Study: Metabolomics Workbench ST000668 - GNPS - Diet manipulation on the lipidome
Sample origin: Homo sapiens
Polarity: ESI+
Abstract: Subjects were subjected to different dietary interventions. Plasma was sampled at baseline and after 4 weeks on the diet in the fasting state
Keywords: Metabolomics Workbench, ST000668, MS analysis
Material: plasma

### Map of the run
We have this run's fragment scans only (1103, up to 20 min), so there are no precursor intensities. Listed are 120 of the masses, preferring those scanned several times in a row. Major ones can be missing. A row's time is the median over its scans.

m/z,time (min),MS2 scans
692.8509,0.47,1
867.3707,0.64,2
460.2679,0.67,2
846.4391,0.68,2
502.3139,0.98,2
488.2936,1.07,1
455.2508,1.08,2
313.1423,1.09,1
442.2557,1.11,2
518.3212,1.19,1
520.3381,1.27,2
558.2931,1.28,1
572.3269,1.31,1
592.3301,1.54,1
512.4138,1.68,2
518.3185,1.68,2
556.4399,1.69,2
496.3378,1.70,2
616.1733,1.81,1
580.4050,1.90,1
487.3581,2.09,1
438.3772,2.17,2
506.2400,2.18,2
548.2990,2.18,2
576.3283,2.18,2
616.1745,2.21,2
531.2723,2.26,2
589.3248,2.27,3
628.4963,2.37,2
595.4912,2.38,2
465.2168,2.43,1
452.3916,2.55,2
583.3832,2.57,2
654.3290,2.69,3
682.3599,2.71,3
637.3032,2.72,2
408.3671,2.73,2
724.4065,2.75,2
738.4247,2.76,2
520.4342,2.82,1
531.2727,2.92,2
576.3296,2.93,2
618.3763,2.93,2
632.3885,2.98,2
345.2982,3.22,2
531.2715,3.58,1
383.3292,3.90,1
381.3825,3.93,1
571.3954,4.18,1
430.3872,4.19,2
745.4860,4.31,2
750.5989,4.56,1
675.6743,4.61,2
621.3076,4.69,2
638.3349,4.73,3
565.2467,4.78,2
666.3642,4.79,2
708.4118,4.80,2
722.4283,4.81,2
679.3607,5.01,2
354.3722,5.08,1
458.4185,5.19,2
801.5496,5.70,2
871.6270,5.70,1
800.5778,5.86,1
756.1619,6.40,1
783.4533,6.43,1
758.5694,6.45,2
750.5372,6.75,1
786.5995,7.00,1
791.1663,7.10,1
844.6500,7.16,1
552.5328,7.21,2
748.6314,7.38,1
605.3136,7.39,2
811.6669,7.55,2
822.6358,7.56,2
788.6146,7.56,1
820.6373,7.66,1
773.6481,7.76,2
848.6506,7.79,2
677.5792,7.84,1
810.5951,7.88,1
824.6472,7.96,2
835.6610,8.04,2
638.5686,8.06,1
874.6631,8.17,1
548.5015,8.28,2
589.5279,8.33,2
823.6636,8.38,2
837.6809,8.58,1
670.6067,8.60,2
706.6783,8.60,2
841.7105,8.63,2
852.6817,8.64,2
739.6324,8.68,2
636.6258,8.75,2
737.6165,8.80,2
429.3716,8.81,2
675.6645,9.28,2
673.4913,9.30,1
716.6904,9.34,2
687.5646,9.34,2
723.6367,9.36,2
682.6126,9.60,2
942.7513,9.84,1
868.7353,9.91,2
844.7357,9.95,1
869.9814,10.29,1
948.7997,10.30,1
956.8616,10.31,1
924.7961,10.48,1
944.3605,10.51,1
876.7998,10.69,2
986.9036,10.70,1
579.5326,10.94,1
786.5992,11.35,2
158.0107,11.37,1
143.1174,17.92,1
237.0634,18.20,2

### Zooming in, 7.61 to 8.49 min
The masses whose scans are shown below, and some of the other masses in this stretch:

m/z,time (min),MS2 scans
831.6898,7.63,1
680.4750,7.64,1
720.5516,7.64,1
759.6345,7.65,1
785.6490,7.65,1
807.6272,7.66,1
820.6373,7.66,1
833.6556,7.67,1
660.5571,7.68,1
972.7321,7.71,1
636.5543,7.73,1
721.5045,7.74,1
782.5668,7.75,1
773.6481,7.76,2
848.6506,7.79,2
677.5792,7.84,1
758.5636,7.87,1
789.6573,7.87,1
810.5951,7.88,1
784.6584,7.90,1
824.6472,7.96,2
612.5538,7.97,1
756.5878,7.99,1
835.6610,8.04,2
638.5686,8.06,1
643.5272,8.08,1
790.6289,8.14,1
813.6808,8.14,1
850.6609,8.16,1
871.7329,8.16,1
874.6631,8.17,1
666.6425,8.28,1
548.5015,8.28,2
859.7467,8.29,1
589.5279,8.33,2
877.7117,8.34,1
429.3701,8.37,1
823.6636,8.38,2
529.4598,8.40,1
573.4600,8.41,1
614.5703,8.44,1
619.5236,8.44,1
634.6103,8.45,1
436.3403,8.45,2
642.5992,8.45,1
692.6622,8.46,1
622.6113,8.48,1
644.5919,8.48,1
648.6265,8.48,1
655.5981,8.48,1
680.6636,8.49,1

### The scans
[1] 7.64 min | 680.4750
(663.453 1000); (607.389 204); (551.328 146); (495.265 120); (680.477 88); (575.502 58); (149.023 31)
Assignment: [M+NH4]+ of C42H63O4P, probably Tris(2,4-di-tert-butylphenyl)phosphate, CC(C)(C)c1ccc(OP(=O)(Oc2ccc(C(C)(C)C)cc2C(C)(C)C)Oc2ccc(C(C)(C)C)cc2C(C)(C)C)c(C(C)(C)C)c1.
Ranked candidates for C42H63O4P [M+NH4]+: 0.73 Tris(2,4-di-tert-butylphenyl)phosphate, CC(C)(C)c1ccc(OP(=O)(Oc2ccc(C(C)(C)C)cc2C(C)(C)C)Oc2ccc(C(C)(C)C)cc2C(C)(C)C)c(C(C)(C)C)c1; 0.04 tris(3,5-ditert-butylphenyl) phosphate, CC(C)(C)c1cc(OP(=O)(Oc2cc(C(C)(C)C)cc(C(C)(C)C)c2)Oc2cc(C(C)(C)C)cc(C(C)(C)C)c2)cc(C(C)(C)C)c1; 0.23 something else
Peak formulas, by exact mass: m/z 680.477 C42H67NO4P+ precursor; m/z 663.453 C42H64O4P+ (loss of NH3); m/z 607.389 C38H56O4P+ (loss of C4H11N); m/z 551.328 C34H48O4P+; m/z 495.265 C30H40O4P+

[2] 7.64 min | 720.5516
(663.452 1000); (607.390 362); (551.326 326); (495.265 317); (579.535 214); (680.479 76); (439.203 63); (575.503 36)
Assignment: The ion is C39H79NO8P+. Some main peaks are unassigned, so the spectrum may be mixed.

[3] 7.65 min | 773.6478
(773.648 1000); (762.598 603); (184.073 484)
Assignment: Tentative composition C44H90N2O6P+.

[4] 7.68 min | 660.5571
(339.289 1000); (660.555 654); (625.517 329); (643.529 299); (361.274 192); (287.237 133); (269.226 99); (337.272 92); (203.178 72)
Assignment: DG 18:1_20:4, C41H70O5, [M+NH4]+; diacylglycerol by its class-specific fragments.
Peak formulas, by exact mass: m/z 660.555 C41H74NO5+ precursor; m/z 643.529 C41H71O5+ (loss of NH3); m/z 625.517 C41H69O4+ (loss of H2O + NH3); m/z 361.274 C23H37O3+; m/z 339.289 C21H39O3+; m/z 337.272 C21H37O3+; m/z 287.237 C20H31O+; m/z 269.226 C20H29+

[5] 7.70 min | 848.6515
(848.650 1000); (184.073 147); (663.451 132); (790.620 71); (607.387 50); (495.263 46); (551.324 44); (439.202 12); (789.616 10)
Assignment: ether phosphatidylcholine; PC O-42:6; C50H90NO7P; [M+H]+.
Peak formulas, by exact mass: m/z 848.650 C50H91NO7P+ precursor; m/z 790.620 C48H87O6P+•; m/z 789.616 C48H86O6P+ (loss of C2H5NO); m/z 439.202 C26H32O4P+; m/z 184.073 C5H15NO4P+

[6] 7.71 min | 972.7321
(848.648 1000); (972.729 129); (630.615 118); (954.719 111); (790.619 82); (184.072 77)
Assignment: [M+H]+ of Hex2Cer 42:2;O2, C54H101NO13.
Peak formulas, by exact mass: m/z 972.729 C54H102NO13+ precursor; m/z 954.719 C54H100NO12+ (loss of H2O); m/z 848.648 C46H90NO12+; m/z 630.615 C42H80NO2+

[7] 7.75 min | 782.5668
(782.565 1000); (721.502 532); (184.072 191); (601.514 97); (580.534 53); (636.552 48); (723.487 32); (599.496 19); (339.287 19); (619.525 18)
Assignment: Likely the lipid PC 36:4 (C44H80NO8P, [M+H]+).
Peak formulas, by exact mass: m/z 782.565 C44H81NO8P+ precursor; m/z 721.502 C41H72NO7P+•; m/z 636.552 C39H74NO5+; m/z 184.072 C5H15NO4P+

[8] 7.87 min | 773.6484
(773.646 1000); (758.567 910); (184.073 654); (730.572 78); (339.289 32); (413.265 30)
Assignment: Lipid: SM 39:1;O2 (C44H89N2O6P, [M+H]+).
Peak formulas, by exact mass: m/z 773.646 C44H90N2O6P+ precursor; m/z 184.073 C5H15NO4P+

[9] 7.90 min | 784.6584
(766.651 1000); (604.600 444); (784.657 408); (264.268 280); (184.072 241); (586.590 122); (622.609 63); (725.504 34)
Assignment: Likely formula C46H89NO8 ([M+H]+, ion C46H90NO8+). Likely class: Sphingolipids.
Peak formulas, by exact mass: m/z 784.657 C46H90NO8+ precursor; m/z 766.651 C46H88NO7+ (loss of H2O); m/z 622.609 C40H80NO3+; m/z 604.600 C40H78NO2+; m/z 586.590 C40H76NO+; m/z 264.268 C18H34N+

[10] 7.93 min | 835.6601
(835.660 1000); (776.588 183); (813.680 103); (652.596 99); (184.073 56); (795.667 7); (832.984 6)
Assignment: [M+Na]+ of SM 42:2;O2, C47H93N2O6P.
Peak formulas, by exact mass: m/z 835.660 C47H93N2NaO6P+ precursor; m/z 776.588 C44H84NNaO6P+ (loss of C3H9N)

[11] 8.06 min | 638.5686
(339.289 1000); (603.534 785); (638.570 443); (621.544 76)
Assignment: Likely formula C39H72O5 ([M+NH4]+, ion C39H76NO5+).
Peak formulas, by exact mass: m/z 638.570 C39H76NO5+ precursor; m/z 621.544 C39H73O5+ (loss of NH3); m/z 603.534 C39H71O4+ (loss of H2O + NH3); m/z 339.289 C21H39O3+

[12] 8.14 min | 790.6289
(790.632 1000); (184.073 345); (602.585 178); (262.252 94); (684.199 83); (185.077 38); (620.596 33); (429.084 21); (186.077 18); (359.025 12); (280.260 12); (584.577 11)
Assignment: Lipid: PC 36:0 (C44H88NO8P, [M+H]+).
Peak formulas, by exact mass: m/z 790.632 C44H89NO8P+ precursor; m/z 620.596 C40H78NO3+; m/z 602.585 C40H76NO2+; m/z 262.252 C18H32N+; m/z 184.073 C5H15NO4P+

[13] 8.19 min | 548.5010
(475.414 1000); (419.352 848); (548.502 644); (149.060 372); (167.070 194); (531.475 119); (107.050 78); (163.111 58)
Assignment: The ion is C35H66NO3+.
Peak formulas, by exact mass: m/z 548.502 C35H66NO3+ precursor; m/z 531.475 C35H63O3+ (loss of NH3); m/z 475.414 C31H55O3+ (loss of C4H11N); m/z 419.352 C27H47O3+; m/z 167.070 C9H11O3+; m/z 163.111 C11H15O+; m/z 149.060 C9H9O2+; m/z 107.050 C7H7O+

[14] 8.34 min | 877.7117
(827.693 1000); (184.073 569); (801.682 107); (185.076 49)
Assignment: Tentative composition C52H98N2O6P+.

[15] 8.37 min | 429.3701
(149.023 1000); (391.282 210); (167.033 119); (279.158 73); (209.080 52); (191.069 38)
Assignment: Tentative composition C29H49O2+. A better scan would help confirm this. Some main peaks are unassigned, so the spectrum may be mixed.

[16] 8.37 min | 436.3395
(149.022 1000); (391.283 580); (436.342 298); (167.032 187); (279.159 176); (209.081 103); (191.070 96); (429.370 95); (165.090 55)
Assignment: Likely formula C26H42O4 ([M+NH4]+, ion C26H46NO4+).
Peak formulas, by exact mass: m/z 436.342 C26H46NO4+ precursor; m/z 391.283 C24H39O4+ (loss of C2H7N); m/z 279.159 C16H23O4+; m/z 209.081 C11H13O4+; m/z 191.070 C11H11O3+; m/z 149.022 C8H5O3+

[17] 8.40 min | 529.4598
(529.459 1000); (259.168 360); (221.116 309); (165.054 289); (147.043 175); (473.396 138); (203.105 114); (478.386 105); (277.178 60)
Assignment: Tentatively CCCCCCCCCCCCCCCCCCOC(=O)C=Cc1cc(C(C)(C)C)c(O)c(C(C)(C)C)c1 or a related isomer (C35H60O3, [M+H]+).
Peak formulas, by exact mass: m/z 529.459 C35H61O3+ precursor; m/z 473.396 C31H53O3+ (loss of C4H8); m/z 277.178 C17H25O3+; m/z 259.168 C17H23O2+; m/z 221.116 C13H17O3+; m/z 203.105 C13H15O2+; m/z 165.054 C9H9O3+; m/z 147.043 C9H7O2+

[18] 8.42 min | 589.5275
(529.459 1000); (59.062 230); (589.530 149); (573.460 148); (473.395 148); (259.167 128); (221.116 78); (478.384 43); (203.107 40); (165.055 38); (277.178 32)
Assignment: The ion is C37H69N2O3+. This ion alone may not settle the call.
Peak formulas, by exact mass: m/z 589.530 C37H69N2O3+ precursor; m/z 529.459 C35H61O3+ (loss of C2H8N2); m/z 259.167 C17H23O2+; m/z 221.116 C13H17O3+; m/z 203.107 C13H15O2+

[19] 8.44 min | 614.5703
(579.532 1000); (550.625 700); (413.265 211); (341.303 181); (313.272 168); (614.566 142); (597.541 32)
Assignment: Tentative composition C37H76NO5+.
Peak formulas, by exact mass: m/z 614.566 C37H76NO5+ precursor; m/z 579.532 C37H71O4+ (loss of H2O + NH3); m/z 341.303 C21H41O3+; m/z 313.272 C19H37O3+

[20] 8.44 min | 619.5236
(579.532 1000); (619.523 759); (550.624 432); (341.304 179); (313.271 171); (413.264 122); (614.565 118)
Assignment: Tentative composition C37H72NaO5+.
Peak formulas, by exact mass: m/z 619.523 C37H72NaO5+ precursor; m/z 341.304 C21H41O3+; m/z 313.271 C19H37O3+

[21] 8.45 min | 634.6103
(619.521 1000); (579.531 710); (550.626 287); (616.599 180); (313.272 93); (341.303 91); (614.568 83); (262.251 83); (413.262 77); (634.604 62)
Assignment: Tentative composition C41H80NO3+. Some main peaks are unassigned, so the spectrum may be mixed.

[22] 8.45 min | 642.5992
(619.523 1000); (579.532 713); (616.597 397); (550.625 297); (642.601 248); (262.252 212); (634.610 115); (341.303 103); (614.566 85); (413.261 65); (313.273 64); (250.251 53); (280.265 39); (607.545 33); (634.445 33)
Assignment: Tentative composition C39H80NO5+.

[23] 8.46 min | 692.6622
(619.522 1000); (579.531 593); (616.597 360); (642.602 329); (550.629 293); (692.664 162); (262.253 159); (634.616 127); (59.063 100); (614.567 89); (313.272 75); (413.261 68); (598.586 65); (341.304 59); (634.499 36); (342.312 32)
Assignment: Reads as inorganic or metal-containing ion.

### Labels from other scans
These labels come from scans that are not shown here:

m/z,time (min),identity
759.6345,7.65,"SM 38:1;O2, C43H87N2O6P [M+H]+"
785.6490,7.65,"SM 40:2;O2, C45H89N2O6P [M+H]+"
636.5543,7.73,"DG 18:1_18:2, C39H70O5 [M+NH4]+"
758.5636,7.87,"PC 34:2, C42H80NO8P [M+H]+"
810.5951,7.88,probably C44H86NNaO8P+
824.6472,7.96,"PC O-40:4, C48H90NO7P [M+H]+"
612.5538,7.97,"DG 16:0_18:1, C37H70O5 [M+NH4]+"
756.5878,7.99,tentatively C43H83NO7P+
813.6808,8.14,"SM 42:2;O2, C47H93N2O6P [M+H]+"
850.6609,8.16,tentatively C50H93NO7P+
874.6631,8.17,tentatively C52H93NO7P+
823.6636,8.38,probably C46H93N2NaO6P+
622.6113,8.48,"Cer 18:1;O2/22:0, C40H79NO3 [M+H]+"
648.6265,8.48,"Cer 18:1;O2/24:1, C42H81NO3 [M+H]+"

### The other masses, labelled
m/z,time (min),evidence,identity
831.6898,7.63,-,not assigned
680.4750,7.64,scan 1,"likely Tris(2,4-di-tert-butylphenyl)phosphate, C42H63O4P [M+NH4]+, usually a lab contaminant"
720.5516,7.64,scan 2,probably C39H79NO8P+ (the spectrum may be mixed)
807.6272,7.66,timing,probably [M+Na]+ of the molecule that gives 785.6490 (SM 40:2;O2)
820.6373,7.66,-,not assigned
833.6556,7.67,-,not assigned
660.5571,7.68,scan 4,"DG 18:1_20:4, C41H70O5 [M+NH4]+"
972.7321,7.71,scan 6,"Hex2Cer 42:2;O2, C54H101NO13 [M+H]+"
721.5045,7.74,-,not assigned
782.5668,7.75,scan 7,"likely PC 36:4, C44H80NO8P [M+H]+"
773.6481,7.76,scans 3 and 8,"SM 39:1;O2, C44H89N2O6P [M+H]+"
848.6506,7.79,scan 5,"PC O-42:6, C50H90NO7P [M+H]+"
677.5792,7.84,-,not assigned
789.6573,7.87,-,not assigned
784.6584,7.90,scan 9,probably C46H89NO8 [M+H]+
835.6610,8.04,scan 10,"SM 42:2;O2, C47H93N2O6P [M+Na]+"
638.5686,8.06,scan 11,probably C39H72O5 [M+NH4]+
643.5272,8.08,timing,probably [M+Na]+ of the molecule that gives 638.5686 (C39H72O5)
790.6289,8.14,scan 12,"PC 36:0, C44H88NO8P [M+H]+"
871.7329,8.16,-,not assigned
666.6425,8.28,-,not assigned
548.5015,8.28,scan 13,C35H66NO3+
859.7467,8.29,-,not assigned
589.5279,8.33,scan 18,probably C37H69N2O3+
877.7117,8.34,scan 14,tentatively C52H98N2O6P+
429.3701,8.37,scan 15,tentatively C29H49O2+ (the spectrum may be mixed)
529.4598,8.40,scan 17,"tentatively CCCCCCCCCCCCCCCCCCOC(=O)C=Cc1cc(C(C)(C)C)c(O)c(C(C)(C)C)c1 or an isomer, C35H60O3 [M+H]+, usually a lab contaminant"
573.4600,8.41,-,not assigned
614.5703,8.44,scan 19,tentatively C37H76NO5+
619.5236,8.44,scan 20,tentatively C37H72NaO5+
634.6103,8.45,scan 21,tentatively C41H80NO3+ (the spectrum may be mixed)
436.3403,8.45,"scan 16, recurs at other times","probably C26H42O4 [M+NH4]+ (perhaps background, or a peak's tail)"
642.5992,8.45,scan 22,tentatively C39H80NO5+
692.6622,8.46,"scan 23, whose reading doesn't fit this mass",not assigned
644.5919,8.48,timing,probably [M+Na]+ of the molecule that gives 622.6113 (Cer 18:1;O2/22:0)
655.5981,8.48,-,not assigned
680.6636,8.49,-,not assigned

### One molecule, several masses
- At 7.65 min, 2 masses probably come from one molecule, SM 40:2;O2 (C45H89N2O6P): 785.6490 [M+H]+ and 807.6272 [M+Na]+.
- At 8.06 min, 2 masses probably come from one molecule, C39H72O5: 638.5686 [M+NH4]+ and 643.5272 [M+Na]+.
- At 8.48 min, 2 masses probably come from one molecule, Cer 18:1;O2/22:0 (C40H79NO3): 622.6113 [M+H]+ and 644.5919 [M+Na]+.